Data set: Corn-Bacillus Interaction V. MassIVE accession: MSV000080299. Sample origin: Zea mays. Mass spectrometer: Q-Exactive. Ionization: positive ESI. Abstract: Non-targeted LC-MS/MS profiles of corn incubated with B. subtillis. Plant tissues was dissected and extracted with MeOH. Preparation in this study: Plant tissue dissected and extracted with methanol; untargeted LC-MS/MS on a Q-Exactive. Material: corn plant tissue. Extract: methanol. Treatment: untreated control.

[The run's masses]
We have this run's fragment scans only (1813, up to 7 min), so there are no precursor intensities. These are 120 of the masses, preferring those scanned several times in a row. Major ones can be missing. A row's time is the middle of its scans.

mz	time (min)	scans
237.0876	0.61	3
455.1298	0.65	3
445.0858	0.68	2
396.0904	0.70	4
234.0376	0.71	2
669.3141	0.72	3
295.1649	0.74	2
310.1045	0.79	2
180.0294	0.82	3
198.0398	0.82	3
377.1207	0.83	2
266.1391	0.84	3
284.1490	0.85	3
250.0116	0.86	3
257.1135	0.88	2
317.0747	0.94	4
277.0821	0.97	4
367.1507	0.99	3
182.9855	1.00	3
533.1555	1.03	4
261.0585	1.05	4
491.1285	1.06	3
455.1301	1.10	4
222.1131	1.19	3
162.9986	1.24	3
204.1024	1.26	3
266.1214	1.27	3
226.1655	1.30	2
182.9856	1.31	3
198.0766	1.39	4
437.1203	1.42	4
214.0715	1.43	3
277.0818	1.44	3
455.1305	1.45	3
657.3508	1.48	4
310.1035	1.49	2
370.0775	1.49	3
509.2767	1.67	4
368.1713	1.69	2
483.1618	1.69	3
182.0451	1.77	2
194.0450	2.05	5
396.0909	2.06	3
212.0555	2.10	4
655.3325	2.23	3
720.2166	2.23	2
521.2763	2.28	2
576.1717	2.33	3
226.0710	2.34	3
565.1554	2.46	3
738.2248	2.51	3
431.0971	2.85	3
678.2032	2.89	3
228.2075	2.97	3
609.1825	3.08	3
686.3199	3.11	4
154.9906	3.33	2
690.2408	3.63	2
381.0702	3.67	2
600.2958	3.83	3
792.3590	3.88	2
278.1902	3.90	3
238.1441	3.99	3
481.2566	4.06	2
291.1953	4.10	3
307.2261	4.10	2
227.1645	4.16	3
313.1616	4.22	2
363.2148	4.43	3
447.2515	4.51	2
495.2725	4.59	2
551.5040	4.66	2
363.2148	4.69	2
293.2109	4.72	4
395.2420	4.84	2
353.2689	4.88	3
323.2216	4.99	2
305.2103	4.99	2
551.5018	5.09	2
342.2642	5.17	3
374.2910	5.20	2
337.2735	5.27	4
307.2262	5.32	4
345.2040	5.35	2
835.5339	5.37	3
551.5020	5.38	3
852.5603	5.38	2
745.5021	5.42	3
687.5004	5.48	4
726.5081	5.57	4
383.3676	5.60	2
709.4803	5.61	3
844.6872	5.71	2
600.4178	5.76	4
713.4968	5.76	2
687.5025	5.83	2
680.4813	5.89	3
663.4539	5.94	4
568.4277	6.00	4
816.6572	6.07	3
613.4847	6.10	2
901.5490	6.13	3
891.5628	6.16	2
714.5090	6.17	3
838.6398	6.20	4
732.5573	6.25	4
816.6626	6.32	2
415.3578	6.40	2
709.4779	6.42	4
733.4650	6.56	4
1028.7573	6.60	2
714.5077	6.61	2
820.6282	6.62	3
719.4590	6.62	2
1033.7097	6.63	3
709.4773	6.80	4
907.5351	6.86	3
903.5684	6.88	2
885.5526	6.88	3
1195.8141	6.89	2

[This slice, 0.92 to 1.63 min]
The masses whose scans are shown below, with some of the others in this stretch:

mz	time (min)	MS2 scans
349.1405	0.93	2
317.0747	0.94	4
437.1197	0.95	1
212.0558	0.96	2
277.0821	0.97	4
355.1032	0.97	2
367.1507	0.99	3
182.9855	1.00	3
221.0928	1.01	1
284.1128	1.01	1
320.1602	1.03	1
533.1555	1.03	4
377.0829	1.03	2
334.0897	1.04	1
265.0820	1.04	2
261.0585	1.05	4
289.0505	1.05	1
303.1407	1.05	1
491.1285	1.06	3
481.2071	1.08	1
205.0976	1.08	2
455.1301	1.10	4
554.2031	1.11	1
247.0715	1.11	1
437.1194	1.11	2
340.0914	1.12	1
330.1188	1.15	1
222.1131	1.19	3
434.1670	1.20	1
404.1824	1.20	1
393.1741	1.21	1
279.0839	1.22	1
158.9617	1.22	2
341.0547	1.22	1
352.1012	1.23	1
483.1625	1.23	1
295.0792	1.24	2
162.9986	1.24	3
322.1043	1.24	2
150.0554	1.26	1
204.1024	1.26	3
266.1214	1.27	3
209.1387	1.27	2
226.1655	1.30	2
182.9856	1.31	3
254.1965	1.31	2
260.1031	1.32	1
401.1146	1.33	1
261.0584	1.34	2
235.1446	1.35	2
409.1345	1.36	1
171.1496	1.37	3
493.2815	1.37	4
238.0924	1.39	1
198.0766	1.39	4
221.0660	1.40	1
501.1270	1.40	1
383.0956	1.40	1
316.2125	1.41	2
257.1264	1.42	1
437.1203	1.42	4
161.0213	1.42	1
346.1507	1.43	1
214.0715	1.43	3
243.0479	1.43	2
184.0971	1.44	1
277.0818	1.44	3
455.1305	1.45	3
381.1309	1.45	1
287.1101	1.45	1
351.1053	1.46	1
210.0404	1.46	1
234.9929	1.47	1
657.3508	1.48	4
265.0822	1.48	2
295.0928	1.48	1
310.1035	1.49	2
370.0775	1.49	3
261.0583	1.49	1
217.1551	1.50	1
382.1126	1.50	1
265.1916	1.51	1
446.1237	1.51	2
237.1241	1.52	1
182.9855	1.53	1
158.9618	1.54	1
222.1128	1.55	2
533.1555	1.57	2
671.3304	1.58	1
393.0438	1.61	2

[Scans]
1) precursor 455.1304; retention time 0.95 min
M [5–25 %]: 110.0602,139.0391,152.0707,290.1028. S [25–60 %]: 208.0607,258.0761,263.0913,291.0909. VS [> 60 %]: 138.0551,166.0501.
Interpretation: Formula candidates: C19H23N2O11+, score 0.45. Fragments with one fitting formula: 139.0391 C7H7O3+.

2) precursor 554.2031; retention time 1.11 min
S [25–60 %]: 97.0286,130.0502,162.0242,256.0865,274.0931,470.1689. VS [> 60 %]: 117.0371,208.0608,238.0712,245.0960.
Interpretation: Fragments with one fitting formula: 130.0502 C5H8NO3+, 97.0286 C5H5O2+.

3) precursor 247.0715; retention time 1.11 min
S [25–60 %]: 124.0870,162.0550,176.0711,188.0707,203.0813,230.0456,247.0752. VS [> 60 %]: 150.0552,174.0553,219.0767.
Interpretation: Composition C12H11N2O4+; not identified further.
Peaks:
- 150.0552 C8H8NO2+ (loss of C4H3NO2)
- 162.0550 C9H8NO2+ (loss of C3H3NO2)
- 174.0553 C10H8NO2+ (loss of C2H3NO2)
- 176.0711 C10H10NO2+ (loss of C2HNO2)
- 188.0707 C11H10NO2+ (loss of CHNO2)
- 203.0813 C11H11N2O2+ (loss of CO2)
- 219.0767 C11H11N2O3+ (loss of CO)
- 230.0456 C12H8NO4+ (loss of NH3)

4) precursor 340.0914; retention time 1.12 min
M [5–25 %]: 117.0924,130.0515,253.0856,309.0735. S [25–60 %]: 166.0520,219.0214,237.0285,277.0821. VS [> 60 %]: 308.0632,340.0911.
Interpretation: No confident match or formula.

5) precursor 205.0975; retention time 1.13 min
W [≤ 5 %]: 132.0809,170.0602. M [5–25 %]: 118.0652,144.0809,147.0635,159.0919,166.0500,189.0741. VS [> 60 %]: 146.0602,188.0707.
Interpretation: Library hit: Tryptophan; C11H12N2O2; [M+H]+; c1[nH]c2ccccc2c1CC(N)C(=O)O. Alternative with the same formula: O=C(O)CNCc1c[nH]c2ccccc12.
Peaks:
- 118.0652 C8H8N+ (loss of C3H5NO2)
- 132.0809 C9H10N+ (loss of C2H3NO2)
- 144.0809 C10H10N+ (loss of CH3NO2)
- 146.0602 C9H8NO+ (loss of C2H5NO)
- 159.0919 C10H11N2+ (loss of CH2O2)
- 170.0602 C11H8NO+ (loss of H2O + NH3)
- 188.0707 C11H10NO2+ (loss of NH3)

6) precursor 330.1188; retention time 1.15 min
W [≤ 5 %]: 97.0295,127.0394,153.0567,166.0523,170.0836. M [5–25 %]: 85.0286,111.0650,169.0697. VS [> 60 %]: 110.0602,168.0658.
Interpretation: C14H20NO8+; most likely C14H19NO8 as [M+H]+. No structure assigned. Likely class: Organooxygen compounds.
Candidates for C14H19NO8 [M+H]+, with the chance of each:
- O=C(CO)Nc1ccccc1OC1OC(CO)C(O)C(O)C1O (in silico) (17%)
- O=C(CO)Nc1ccc(OC2OC(CO)C(O)C(O)C2O)cc1 (in silico) (3%)
- not listed (80%)
Peaks:
- 85.0286 C4H5O2+
- 110.0602 C6H8NO+
- 168.0658 C8H10NO3+ (loss of C6H10O5)

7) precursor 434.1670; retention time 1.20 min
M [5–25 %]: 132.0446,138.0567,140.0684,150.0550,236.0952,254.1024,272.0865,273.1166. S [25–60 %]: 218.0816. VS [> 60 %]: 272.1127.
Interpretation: C18H28NO11+; most likely C18H27NO11 as [M+H]+. No structure assigned.
Candidates for C18H27NO11 [M+H]+, with the chance of each:
- O=C(O)c1ccccc1NCC(O)C(OC1OC(CO)C(O)C(O)C1O)C(O)CO (in silico) (11%)
- O=C(O)c1ccccc1NCC(O)C(O)C(O)COC1OC(CO)C(O)C(O)C1O (in silico) (6%)
- O=C(O)c1ccccc1NCC(O)C(O)C(CO)OC1OC(CO)C(O)C(O)C1O (in silico) (3%)
- not listed (80%)
Peaks:
- 132.0446 C8H6NO+
- 150.0550 C8H8NO2+
- 218.0816 C12H12NO3+
- 254.1024 C12H16NO5+ (loss of C6H12O6)
- 272.1127 C12H18NO6+ (loss of C6H10O5)

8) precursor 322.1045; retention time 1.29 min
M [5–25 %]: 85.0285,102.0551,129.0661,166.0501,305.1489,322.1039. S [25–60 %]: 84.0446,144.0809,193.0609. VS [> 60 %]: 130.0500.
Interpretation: Composition C14H16N3O6+; not identified further.
Peaks:
- 84.0446 C4H6NO+
- 85.0285 C4H5O2+
- 102.0551 C4H8NO2+
- 129.0661 C5H9N2O2+ (loss of C9H7NO4)
- 130.0500 C5H8NO3+ (loss of C9H8N2O3)
- 144.0809 C10H10N+ (loss of C4H6N2O6)
- 166.0501 C8H8NO3+ (loss of C6H8N2O3)
- 193.0609 C9H9N2O3+ (loss of C5H7NO3)
- 322.1039 C14H16N3O6+ precursor

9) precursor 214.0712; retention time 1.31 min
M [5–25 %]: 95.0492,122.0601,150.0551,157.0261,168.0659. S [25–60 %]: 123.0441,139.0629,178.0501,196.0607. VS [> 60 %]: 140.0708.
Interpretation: C9H12NO5+; most likely C9H11NO5 as [M+H]+. No structure assigned.
Peaks:
- 95.0492 C6H7O+ (loss of C3H5NO4)
- 122.0601 C7H8NO+ (loss of C2H4O4)
- 123.0441 C7H7O2+ (loss of C2H5NO3)
- 139.0629 C7H9NO2+•
- 140.0708 C7H10NO2+ (loss of C2H2O3)
- 150.0551 C8H8NO2+ (loss of CH2O2 + H2O)
- 168.0659 C8H10NO3+ (loss of CH2O2)
- 178.0501 C9H8NO3+ (loss of 2 H2O)
- 196.0607 C9H10NO4+ (loss of H2O)

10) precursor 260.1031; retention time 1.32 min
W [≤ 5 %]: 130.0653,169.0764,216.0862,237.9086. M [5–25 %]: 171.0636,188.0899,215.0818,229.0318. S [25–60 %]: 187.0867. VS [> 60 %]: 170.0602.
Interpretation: C13H14N3O3+; most likely C13H13N3O3 as [M+H]+. No structure assigned.
Peaks:
- 170.0602 C11H8NO+ (loss of C2H6N2O2)
- 187.0867 C11H11N2O+ (loss of C2H3NO2)
- 215.0818 C12H11N2O2+ (loss of CH3NO)

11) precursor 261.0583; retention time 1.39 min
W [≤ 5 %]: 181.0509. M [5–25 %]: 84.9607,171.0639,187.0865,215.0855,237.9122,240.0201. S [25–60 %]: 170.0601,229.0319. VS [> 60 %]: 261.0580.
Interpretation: Tentative composition C8H14NaO8+.

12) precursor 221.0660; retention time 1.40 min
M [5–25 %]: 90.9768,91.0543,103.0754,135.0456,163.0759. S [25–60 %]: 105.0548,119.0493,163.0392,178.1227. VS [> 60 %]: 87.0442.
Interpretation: Composition C8H13O7+; not identified further. Another ion of the same compound would help confirm this.
Peaks:
- 87.0442 C4H7O2+ (loss of C4H6O5)
- 91.0543 C7H7+
- 103.0754 C5H11O2+ (loss of C3H2O5)
- 105.0548 C4H9O3+ (loss of C4H4O4)

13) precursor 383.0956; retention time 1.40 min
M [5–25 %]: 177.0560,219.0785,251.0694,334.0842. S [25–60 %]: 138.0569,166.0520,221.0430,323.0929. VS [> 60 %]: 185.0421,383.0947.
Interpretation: C15H20NaO10+; most likely C15H20O10 as [M+Na]+. No structure assigned. This scan alone may not settle the call.
Peaks:
- 185.0421 C6H10NaO5+ (loss of C9H10O5)
- 221.0430 C9H10NaO5+ (loss of C6H10O5)
- 383.0947 C15H20NaO10+ precursor

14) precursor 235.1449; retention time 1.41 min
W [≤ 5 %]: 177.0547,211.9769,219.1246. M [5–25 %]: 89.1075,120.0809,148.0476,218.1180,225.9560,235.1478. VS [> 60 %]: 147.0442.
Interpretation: Likely Coumaroyl putrescin, NCCCCNC(=O)C=Cc1ccc(O)cc1 (C13H18N2O2, [M+H]+). Likely class: Cinnamic acids and derivatives.
Candidates for C13H18N2O2 [M+H]+, with the chance of each:
- Coumaroyl putrescin, NCCCCNC(=O)C=Cc1ccc(O)cc1 (77%)
- not listed (23%)
Peaks:
- 89.1075 C4H13N2+ (*NCCCCN)
- 120.0809 C8H10N+ (loss of C5H9NO2)
- 147.0442 C9H7O2+ coumaroyl acylium
- 218.1180 C13H16NO2+ (loss of NH3)

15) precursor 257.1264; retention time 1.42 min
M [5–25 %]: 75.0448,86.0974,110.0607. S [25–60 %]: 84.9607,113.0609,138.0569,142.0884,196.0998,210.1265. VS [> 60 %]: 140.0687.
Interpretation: Appears at about the same time as scan 14, and the two masses fit one molecule, C13H18N2O2, as [M+H]+ there and [M+Na]+ here. Without that clue: Fragments with one fitting formula: 110.0607 C6H8NO+, 86.0974 C5H12N+, 75.0448 C3H7O2+. Commonly read as 86.0974 (leucine or isoleucine immonium), though other structures fit.

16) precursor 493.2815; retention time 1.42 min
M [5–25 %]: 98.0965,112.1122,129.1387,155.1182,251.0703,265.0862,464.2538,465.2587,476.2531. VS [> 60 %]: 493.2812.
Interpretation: C28H37N4O4+; most likely C28H36N4O4 as [M+H]+. No structure assigned.
Candidates for C28H36N4O4 [M+H]+, with the chance of each:
- O=C1C2c3cc(ccc3OC2c2ccc(O)cc2)C2CC(O)=NCCCN1CCCCNCCCN2 (35%)
- O=C1CC2NCCCNCCCCN(CCCN1)C(=O)C=Cc1ccc(O)c(c1)Oc1ccc2cc1 (6%)
- O=C1CC2NCCCNCCCCN(CCCN1)C(=O)C1c3c(cccc32)OC1c1ccc(O)cc1 (5%)
- not listed (54%)
Peaks:
- 98.0965 C6H12N+
- 112.1122 C7H14N+
- 129.1387 C7H17N2+
- 155.1182 C8H15N2O+
- 251.0703 C16H11O3+
- 265.0862 C17H13O3+
- 464.2538 C27H34N3O4+ (loss of CH3N)
- 476.2531 C28H34N3O4+ (loss of NH3)
- 493.2812 C28H37N4O4+ precursor

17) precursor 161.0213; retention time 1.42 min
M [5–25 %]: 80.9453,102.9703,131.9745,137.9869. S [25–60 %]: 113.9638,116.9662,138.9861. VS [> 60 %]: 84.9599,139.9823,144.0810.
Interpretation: Likely inorganic or metal-containing ion.

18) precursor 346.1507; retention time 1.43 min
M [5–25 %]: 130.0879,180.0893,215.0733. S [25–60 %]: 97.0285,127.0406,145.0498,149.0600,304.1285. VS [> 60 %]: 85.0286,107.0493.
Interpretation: [M+NH4]+ of C15H20O8; a weak lead is O=C(O)CCc1ccc(OC2OC(CO)C(O)C(O)C2O)cc1 or something close to it. Likely class: Organooxygen compounds.
Peaks:
- 85.0286 C4H5O2+
- 97.0285 C5H5O2+
- 107.0493 C7H7O+
- 145.0498 C6H9O4+
- 149.0600 C9H9O2+ (loss of C6H15NO6)

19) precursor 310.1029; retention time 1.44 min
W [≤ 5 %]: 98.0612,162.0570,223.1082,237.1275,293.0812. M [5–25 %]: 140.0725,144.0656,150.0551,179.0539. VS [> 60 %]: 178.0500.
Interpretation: Composition C13H16N3O6+; not identified further.
Peaks:
- 144.0656 C6H10NO3+ (loss of C7H6N2O3)
- 150.0551 C8H8NO2+ (loss of C5H8N2O4)
- 178.0500 C9H8NO3+ (loss of C4H8N2O3)
- 223.1082 C11H15N2O3+ (loss of C2HNO3)

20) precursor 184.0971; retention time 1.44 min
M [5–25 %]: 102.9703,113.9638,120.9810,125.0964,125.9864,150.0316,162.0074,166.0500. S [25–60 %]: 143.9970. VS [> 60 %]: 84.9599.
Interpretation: Tentative composition C9H14NO3+. This spectrum alone may not be enough to confirm it. Much of the strong signal is not assigned to this ion.

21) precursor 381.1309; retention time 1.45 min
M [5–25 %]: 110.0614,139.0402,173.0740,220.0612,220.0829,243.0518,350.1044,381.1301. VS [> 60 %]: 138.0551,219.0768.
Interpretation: Mass differences fit C6H10O5 to 219.0768. Fragments with one fitting formula: 138.0551 C7H8NO2+.

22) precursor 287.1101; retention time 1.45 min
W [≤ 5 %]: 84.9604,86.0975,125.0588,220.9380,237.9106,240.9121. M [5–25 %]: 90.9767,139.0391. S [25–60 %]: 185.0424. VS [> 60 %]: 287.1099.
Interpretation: C11H20NaO7+; most likely C11H20O7 as [M+Na]+. No structure assigned.
Candidates for C11H20O7 [M+Na]+, with the chance of each:
- CC(C)CC(=O)OC1OC(CO)C(O)C(O)C1O (6%)
- CCC(C)C(=O)OC1OC(CO)C(O)C(O)C1O (in silico) (5%)
- not listed (89%)
Peaks:
- 125.0588 C7H9O2+
- 139.0391 C7H7O3+
- 185.0424 C6H10NaO5+ (loss of C5H10O2)
- 287.1099 C11H20NaO7+ precursor

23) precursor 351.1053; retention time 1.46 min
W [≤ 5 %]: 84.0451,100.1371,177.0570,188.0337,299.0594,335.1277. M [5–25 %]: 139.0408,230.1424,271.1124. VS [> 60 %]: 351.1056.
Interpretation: Comes out with scan 18, and together they fit one molecule, C15H20O8, as [M+NH4]+ there and [M+Na]+ here. The ion is then C15H20NaO8+.

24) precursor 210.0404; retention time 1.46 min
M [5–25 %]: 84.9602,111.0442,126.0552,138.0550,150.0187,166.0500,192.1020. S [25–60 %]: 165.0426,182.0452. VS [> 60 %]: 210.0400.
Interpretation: Composition C9H8NO5+; not identified further. This scan alone may not settle the call.
Peaks:
- 111.0442 C6H7O2+ (loss of C3HNO3)
- 126.0552 C6H8NO2+ (loss of C3O3)
- 138.0550 C7H8NO2+ (loss of C2O3)
- 150.0187 C7H4NO3+ (loss of C2H4O2)
- 165.0426 C8H7NO3+•
- 166.0500 C8H8NO3+ (loss of CO2)
- 182.0452 C8H8NO4+ (loss of CO)
- 210.0400 C9H8NO5+ precursor

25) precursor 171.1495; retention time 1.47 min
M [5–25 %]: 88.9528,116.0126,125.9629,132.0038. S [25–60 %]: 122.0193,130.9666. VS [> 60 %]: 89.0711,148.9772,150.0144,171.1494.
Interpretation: Tentative composition C9H19N2O+. This scan alone may not settle the call. Much of the strong signal is not assigned to this ion.

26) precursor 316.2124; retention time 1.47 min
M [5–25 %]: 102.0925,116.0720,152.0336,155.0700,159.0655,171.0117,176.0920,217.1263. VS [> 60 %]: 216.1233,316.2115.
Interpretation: [M+H]+ of C16H29NO5; best candidate, uncertain: COC(=O)CCC(=O)OCCN1C(C)(C)CC(O)CC1(C)C.
Candidates for C16H29NO5 [M+H]+, with the chance of each:
- COC(=O)CCC(=O)OCCN1C(C)(C)CC(O)CC1(C)C (61%)
- C=C(CC(=O)OC)OOCCN1C(C)(C)CC(O)CC1(C)C (6%)
- COC(=O)CCC(=O)OCCN1C(C)(C)CCC(O)C1(C)C (3%)
- not listed (30%)
Peaks:
- 152.0336 C7H6NO3+
- 155.0700 C8H11O3+ (loss of C8H19NO2)
- 159.0655 C7H11O4+ (loss of C9H19NO)
- 176.0920 C7H14NO4+ (loss of C9H16O)
- 216.1233 C10H18NO4+ (loss of C6H12O)
- 316.2115 C16H30NO5+ precursor

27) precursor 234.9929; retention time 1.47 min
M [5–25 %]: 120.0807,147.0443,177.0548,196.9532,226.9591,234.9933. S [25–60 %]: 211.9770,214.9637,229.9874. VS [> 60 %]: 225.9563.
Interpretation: Likely inorganic or metal-containing ion.

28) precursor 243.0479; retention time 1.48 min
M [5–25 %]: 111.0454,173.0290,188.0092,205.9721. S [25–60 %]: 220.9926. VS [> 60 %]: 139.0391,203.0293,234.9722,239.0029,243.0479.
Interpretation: Tentative composition C8H12NaO7+. Another ion of the same compound would help confirm this. Much of the strong signal is not assigned to this ion.

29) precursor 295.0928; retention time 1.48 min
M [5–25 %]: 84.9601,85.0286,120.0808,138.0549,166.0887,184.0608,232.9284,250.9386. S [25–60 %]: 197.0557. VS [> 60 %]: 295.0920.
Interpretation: Tentative composition C13H15N2O6+. This scan alone may not settle the call.
Peaks:
- 85.0286 C4H5O2+
- 120.0808 C8H10N+ (loss of C5H5NO6)
- 138.0549 C7H8NO2+ (loss of C6H7NO4)
- 184.0608 C8H10NO4+ (loss of C5H5NO2)
- 197.0557 C8H9N2O4+ (loss of C5H6O2)
- 295.0920 C13H15N2O6+ precursor

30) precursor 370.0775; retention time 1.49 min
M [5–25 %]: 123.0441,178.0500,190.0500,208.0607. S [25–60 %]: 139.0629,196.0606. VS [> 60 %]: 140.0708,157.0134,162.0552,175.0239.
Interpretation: C15H16NO10+; most likely C15H15NO10 as [M+H]+. No structure assigned. This scan alone may not settle the call.
Peaks:
- 123.0441 C7H7O2+
- 139.0629 C7H9NO2+•
- 140.0708 C7H10NO2+
- 157.0134 C6H5O5+
- 162.0552 C9H8NO2+
- 175.0239 C6H7O6+ (loss of C9H9NO4)
- 178.0500 C9H8NO3+ (loss of C6H8O7)
- 190.0500 C10H8NO3+ (loss of C5H8O7)
- 196.0606 C9H10NO4+ (loss of C6H6O6)
- 208.0607 C10H10NO4+ (loss of C5H6O6)

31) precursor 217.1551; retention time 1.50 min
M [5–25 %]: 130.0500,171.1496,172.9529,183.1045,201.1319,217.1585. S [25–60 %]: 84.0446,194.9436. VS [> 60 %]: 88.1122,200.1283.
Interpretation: C10H21N2O3+; most likely C10H20N2O3 as [M+H]+. No structure assigned.
Candidates for C10H20N2O3 [M+H]+, with the chance of each:
- 2-amino-5-oxo-5-(pentylamino)pentanoic acid, CCCCCNC(=O)CCC(N)C(=O)O (17%)
- CC(C)CCNC(=O)CCC(N)C(=O)O (in silico) (5%)
- not listed (78%)
Peaks:
- 84.0446 C4H6NO+ (loss of C6H15NO2)
- 88.1122 C5H14N+ (loss of C5H7NO3)
- 130.0500 C5H8NO3+ (loss of C5H13N)
- 171.1496 C9H19N2O+ (loss of CH2O2)
- 200.1283 C10H18NO3+ (loss of NH3)

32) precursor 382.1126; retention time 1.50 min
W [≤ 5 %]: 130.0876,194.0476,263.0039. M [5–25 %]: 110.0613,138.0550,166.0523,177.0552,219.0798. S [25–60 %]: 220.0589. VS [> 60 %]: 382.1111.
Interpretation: Mass differences fit C6H10O5 to 220.0589.

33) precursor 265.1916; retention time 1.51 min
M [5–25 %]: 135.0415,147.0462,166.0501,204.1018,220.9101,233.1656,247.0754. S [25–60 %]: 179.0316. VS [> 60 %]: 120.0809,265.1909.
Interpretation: Tentative composition C15H25N2O2+.

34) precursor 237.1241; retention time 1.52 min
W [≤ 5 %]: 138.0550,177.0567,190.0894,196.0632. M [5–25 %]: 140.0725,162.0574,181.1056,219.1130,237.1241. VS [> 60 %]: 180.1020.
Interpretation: C12H17N2O3+; most likely C12H16N2O3 as [M+H]+. No structure assigned. This scan alone may not settle the call.
Peaks:
- 180.1020 C10H14NO2+ (loss of C2H3NO)
- 219.1130 C12H15N2O2+ (loss of H2O)
- 237.1241 C12H17N2O3+ precursor

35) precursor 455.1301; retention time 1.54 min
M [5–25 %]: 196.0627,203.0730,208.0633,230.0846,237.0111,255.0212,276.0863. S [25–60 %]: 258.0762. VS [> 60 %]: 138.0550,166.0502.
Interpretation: Unassigned.

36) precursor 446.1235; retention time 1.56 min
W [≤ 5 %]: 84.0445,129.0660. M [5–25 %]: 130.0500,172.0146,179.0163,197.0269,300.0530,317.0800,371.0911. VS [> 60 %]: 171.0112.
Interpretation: C17H24N3O9S+; most likely C17H23N3O9S as [M+H]+. No structure assigned.
Candidates for C17H23N3O9S [M+H]+, with the chance of each:
- COc1cc(O)cc(SCC(NC(=O)CCC(N)C(=O)O)C(=O)NCC(=O)O)c1O (7%)
- Cc1c(O)cc(O)c(O)c1SCC(NC(=O)CCC(N)C(=O)O)C(=O)NCC(=O)O (in silico) (4%)
- Cc1cc(O)c(O)c(O)c1SCC(NC(=O)CCC(N)C(=O)O)C(=O)NCC(=O)O (in silico) (4%)
- Cc1c(SCC(NC(=O)CCC(N)C(=O)O)C(=O)NCC(=O)O)cc(O)c(O)c1O (in silico) (3%)
- not listed (82%)
Peaks:
- 84.0445 C4H6NO+
- 129.0660 C5H9N2O2+
- 130.0500 C5H8NO3+
- 171.0112 C7H7O3S+
- 179.0163 C9H7O2S+
- 197.0269 C9H9O3S+
- 300.0530 C12H14NO6S+ (loss of C5H10N2O3)
- 317.0800 C12H17N2O6S+ (loss of C5H7NO3)
- 371.0911 C15H19N2O7S+ (loss of C2H5NO2)

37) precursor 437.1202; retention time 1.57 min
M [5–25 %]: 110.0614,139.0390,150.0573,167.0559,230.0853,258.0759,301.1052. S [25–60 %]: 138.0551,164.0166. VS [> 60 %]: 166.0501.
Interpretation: Fragments with one fitting formula: 138.0551 C7H8NO2+.

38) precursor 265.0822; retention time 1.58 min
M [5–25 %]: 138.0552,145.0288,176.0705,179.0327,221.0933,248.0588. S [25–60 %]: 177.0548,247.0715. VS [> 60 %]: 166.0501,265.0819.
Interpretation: Composition C12H13N2O5+; not identified further. This scan alone may not settle the call.
Peaks:
- 138.0552 C7H8NO2+ (loss of C5H5NO3)
- 145.0288 C9H5O2+ (loss of C3H8N2O3)
- 166.0501 C8H8NO3+ (loss of C4H5NO2)
- 176.0705 C10H10NO2+ (loss of C2H3NO3)
- 177.0548 C10H9O3+ (loss of C2H4N2O2)
- 221.0933 C11H13N2O3+ (loss of CO2)
- 247.0715 C12H11N2O4+ (loss of H2O)
- 265.0819 C12H13N2O5+ precursor

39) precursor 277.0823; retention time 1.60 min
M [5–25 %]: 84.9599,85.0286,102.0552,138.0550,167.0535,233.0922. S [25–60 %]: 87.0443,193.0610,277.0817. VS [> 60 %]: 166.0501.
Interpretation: Tentative composition C13H13N2O5+. Another ion of the same compound would help confirm this.
Peaks:
- 85.0286 C4H5O2+ (loss of C9H8N2O3)
- 87.0443 C4H7O2+ (loss of C9H6N2O3)
- 102.0552 C4H8NO2+ (loss of C9H5NO3)
- 138.0550 C7H8NO2+ (loss of C6H5NO3)
- 166.0501 C8H8NO3+ (loss of C5H5NO2)
- 193.0610 C9H9N2O3+ (loss of C4H4O2)
- 233.0922 C12H13N2O3+ (loss of CO2)
- 277.0817 C13H13N2O5+ precursor

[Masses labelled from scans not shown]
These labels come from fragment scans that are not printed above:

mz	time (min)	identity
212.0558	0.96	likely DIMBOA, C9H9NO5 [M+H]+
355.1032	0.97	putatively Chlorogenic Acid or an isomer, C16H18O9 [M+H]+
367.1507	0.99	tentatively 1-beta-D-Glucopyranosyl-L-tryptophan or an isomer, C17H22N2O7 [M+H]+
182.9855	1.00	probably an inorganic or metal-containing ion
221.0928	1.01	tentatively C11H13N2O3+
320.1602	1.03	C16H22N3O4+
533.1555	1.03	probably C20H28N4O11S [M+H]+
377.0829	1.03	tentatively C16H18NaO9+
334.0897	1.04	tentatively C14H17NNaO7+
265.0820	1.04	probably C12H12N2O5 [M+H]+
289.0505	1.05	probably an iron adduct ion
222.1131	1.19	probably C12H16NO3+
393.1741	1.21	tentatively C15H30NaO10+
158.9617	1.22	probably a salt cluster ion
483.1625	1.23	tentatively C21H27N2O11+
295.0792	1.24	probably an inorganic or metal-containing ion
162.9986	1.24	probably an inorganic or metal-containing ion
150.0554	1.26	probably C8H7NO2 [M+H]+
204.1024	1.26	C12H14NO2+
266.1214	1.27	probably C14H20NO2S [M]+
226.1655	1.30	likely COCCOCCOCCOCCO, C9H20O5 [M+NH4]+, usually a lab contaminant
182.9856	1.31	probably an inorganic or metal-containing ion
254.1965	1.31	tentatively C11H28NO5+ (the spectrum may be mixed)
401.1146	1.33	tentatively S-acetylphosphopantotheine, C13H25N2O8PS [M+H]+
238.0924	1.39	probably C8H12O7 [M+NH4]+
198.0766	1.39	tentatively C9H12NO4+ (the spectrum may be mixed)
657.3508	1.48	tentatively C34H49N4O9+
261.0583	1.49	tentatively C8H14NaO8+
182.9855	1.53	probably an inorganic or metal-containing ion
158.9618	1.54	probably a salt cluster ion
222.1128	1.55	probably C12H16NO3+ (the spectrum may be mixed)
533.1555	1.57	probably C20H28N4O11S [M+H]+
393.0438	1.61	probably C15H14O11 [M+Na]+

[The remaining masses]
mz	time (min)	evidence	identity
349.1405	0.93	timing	probably [M+H-H2O]+ of the molecule that gives 367.1507 (tentatively 1-beta-D-Glucopyranosyl-L-tryptophan or an isomer)
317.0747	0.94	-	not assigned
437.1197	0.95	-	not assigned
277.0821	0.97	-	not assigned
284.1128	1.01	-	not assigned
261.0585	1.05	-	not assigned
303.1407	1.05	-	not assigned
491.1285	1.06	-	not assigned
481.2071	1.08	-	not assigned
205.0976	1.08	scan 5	putatively Tryptophan or an isomer, C11H12N2O2 [M+H]+
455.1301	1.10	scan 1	not assigned
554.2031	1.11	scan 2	not assigned
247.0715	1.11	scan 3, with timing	probably [M+H-H2O]+ of the molecule that gives 265.0820 (C12H12N2O5)
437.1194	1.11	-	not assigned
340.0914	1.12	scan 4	not assigned
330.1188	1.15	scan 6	probably C14H19NO8 [M+H]+
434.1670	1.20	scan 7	probably C18H27NO11 [M+H]+
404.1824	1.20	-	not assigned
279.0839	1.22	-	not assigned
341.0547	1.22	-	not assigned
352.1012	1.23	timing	probably [M+Na]+ of the molecule that gives 330.1188 (C14H19NO8)
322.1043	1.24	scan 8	C14H16N3O6+
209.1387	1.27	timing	probably [M+H]+ of the molecule that gives 226.1655 (likely COCCOCCOCCOCCO), usually a lab contaminant
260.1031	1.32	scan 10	probably C13H13N3O3 [M+H]+
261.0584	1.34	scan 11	tentatively C8H14NaO8+
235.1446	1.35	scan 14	likely Coumaroyl putrescin, C13H18N2O2 [M+H]+
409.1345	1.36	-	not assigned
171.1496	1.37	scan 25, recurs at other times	tentatively C9H19N2O+ (the spectrum may be mixed) (perhaps background, or a peak's tail)
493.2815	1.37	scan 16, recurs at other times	probably C28H36N4O4 [M+H]+ (perhaps background, or a peak's tail)
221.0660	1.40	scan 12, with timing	probably [M+H]+ of the molecule that gives 238.0924 (C8H12O7)
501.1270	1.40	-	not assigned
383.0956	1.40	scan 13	probably C15H20O10 [M+Na]+
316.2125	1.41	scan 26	tentatively COC(=O)CCC(=O)OCCN1C(C)(C)CC(O)CC1(C)C, C16H29NO5 [M+H]+, usually a lab contaminant
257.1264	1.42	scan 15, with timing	probably [M+Na]+ of the molecule that gives 235.1446 (likely Coumaroyl putrescin)
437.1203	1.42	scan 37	not assigned
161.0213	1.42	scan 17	probably an inorganic or metal-containing ion
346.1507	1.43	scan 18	tentatively O=C(O)CCc1ccc(OC2OC(CO)C(O)C(O)C2O)cc1 or an isomer, C15H20O8 [M+NH4]+
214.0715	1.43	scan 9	probably C9H11NO5 [M+H]+
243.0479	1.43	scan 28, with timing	probably [M+Na]+ of the molecule that gives 238.0924 (C8H12O7)
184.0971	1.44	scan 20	tentatively C9H14NO3+ (the spectrum may be mixed)
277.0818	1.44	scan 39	tentatively C13H13N2O5+
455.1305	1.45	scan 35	not assigned
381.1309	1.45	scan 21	not assigned
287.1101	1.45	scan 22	probably C11H20O7 [M+Na]+
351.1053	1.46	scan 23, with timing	probably [M+Na]+ of the molecule that gives 346.1507 (tentatively O=C(O)CCc1ccc(OC2OC(CO)C(O)C(O)C2O)cc1 or an isomer)
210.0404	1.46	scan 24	probably C9H8NO5+
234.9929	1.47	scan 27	probably an inorganic or metal-containing ion
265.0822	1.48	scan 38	probably C12H13N2O5+
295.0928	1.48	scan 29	tentatively C13H15N2O6+
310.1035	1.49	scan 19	C13H16N3O6+
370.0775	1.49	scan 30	probably C15H15NO10 [M+H]+
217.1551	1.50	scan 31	probably C10H20N2O3 [M+H]+
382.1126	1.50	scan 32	not assigned
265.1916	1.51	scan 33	tentatively C15H25N2O2+
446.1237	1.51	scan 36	probably C17H23N3O9S [M+H]+
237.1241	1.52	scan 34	probably C12H16N2O3 [M+H]+
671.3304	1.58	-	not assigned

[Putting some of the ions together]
- At 0.99 min, 2 masses probably come from one molecule, tentatively 1-beta-D-Glucopyranosyl-L-tryptophan or an isomer (C17H22N2O7): 367.1507 [M+H]+ and 349.1405 [M+H-H2O]+.
- At 1.04 min, 2 masses probably come from one molecule, C12H12N2O5: 265.0820 [M+H]+ and 247.0715 [M+H-H2O]+.
- At 1.15 min, 2 masses probably come from one molecule, C14H19NO8: 330.1188 [M+H]+ and 352.1012 [M+Na]+.
- At 1.30 min, 2 masses probably come from one molecule, likely COCCOCCOCCOCCO (C9H20O5), usually a lab contaminant: 226.1655 [M+NH4]+ and 209.1387 [M+H]+.
- At 1.35 min, 2 masses probably come from one molecule, likely Coumaroyl putrescin (C13H18N2O2): 235.1446 [M+H]+ and 257.1264 [M+Na]+.
- At 1.39 min, 3 masses probably come from one molecule, C8H12O7: 238.0924 [M+NH4]+, 221.0660 [M+H]+ and 243.0479 [M+Na]+.
- At 1.43 min, 2 masses probably come from one molecule, tentatively O=C(O)CCc1ccc(OC2OC(CO)C(O)C(O)C2O)cc1 or an isomer (C15H20O8): 346.1507 [M+NH4]+ and 351.1053 [M+Na]+.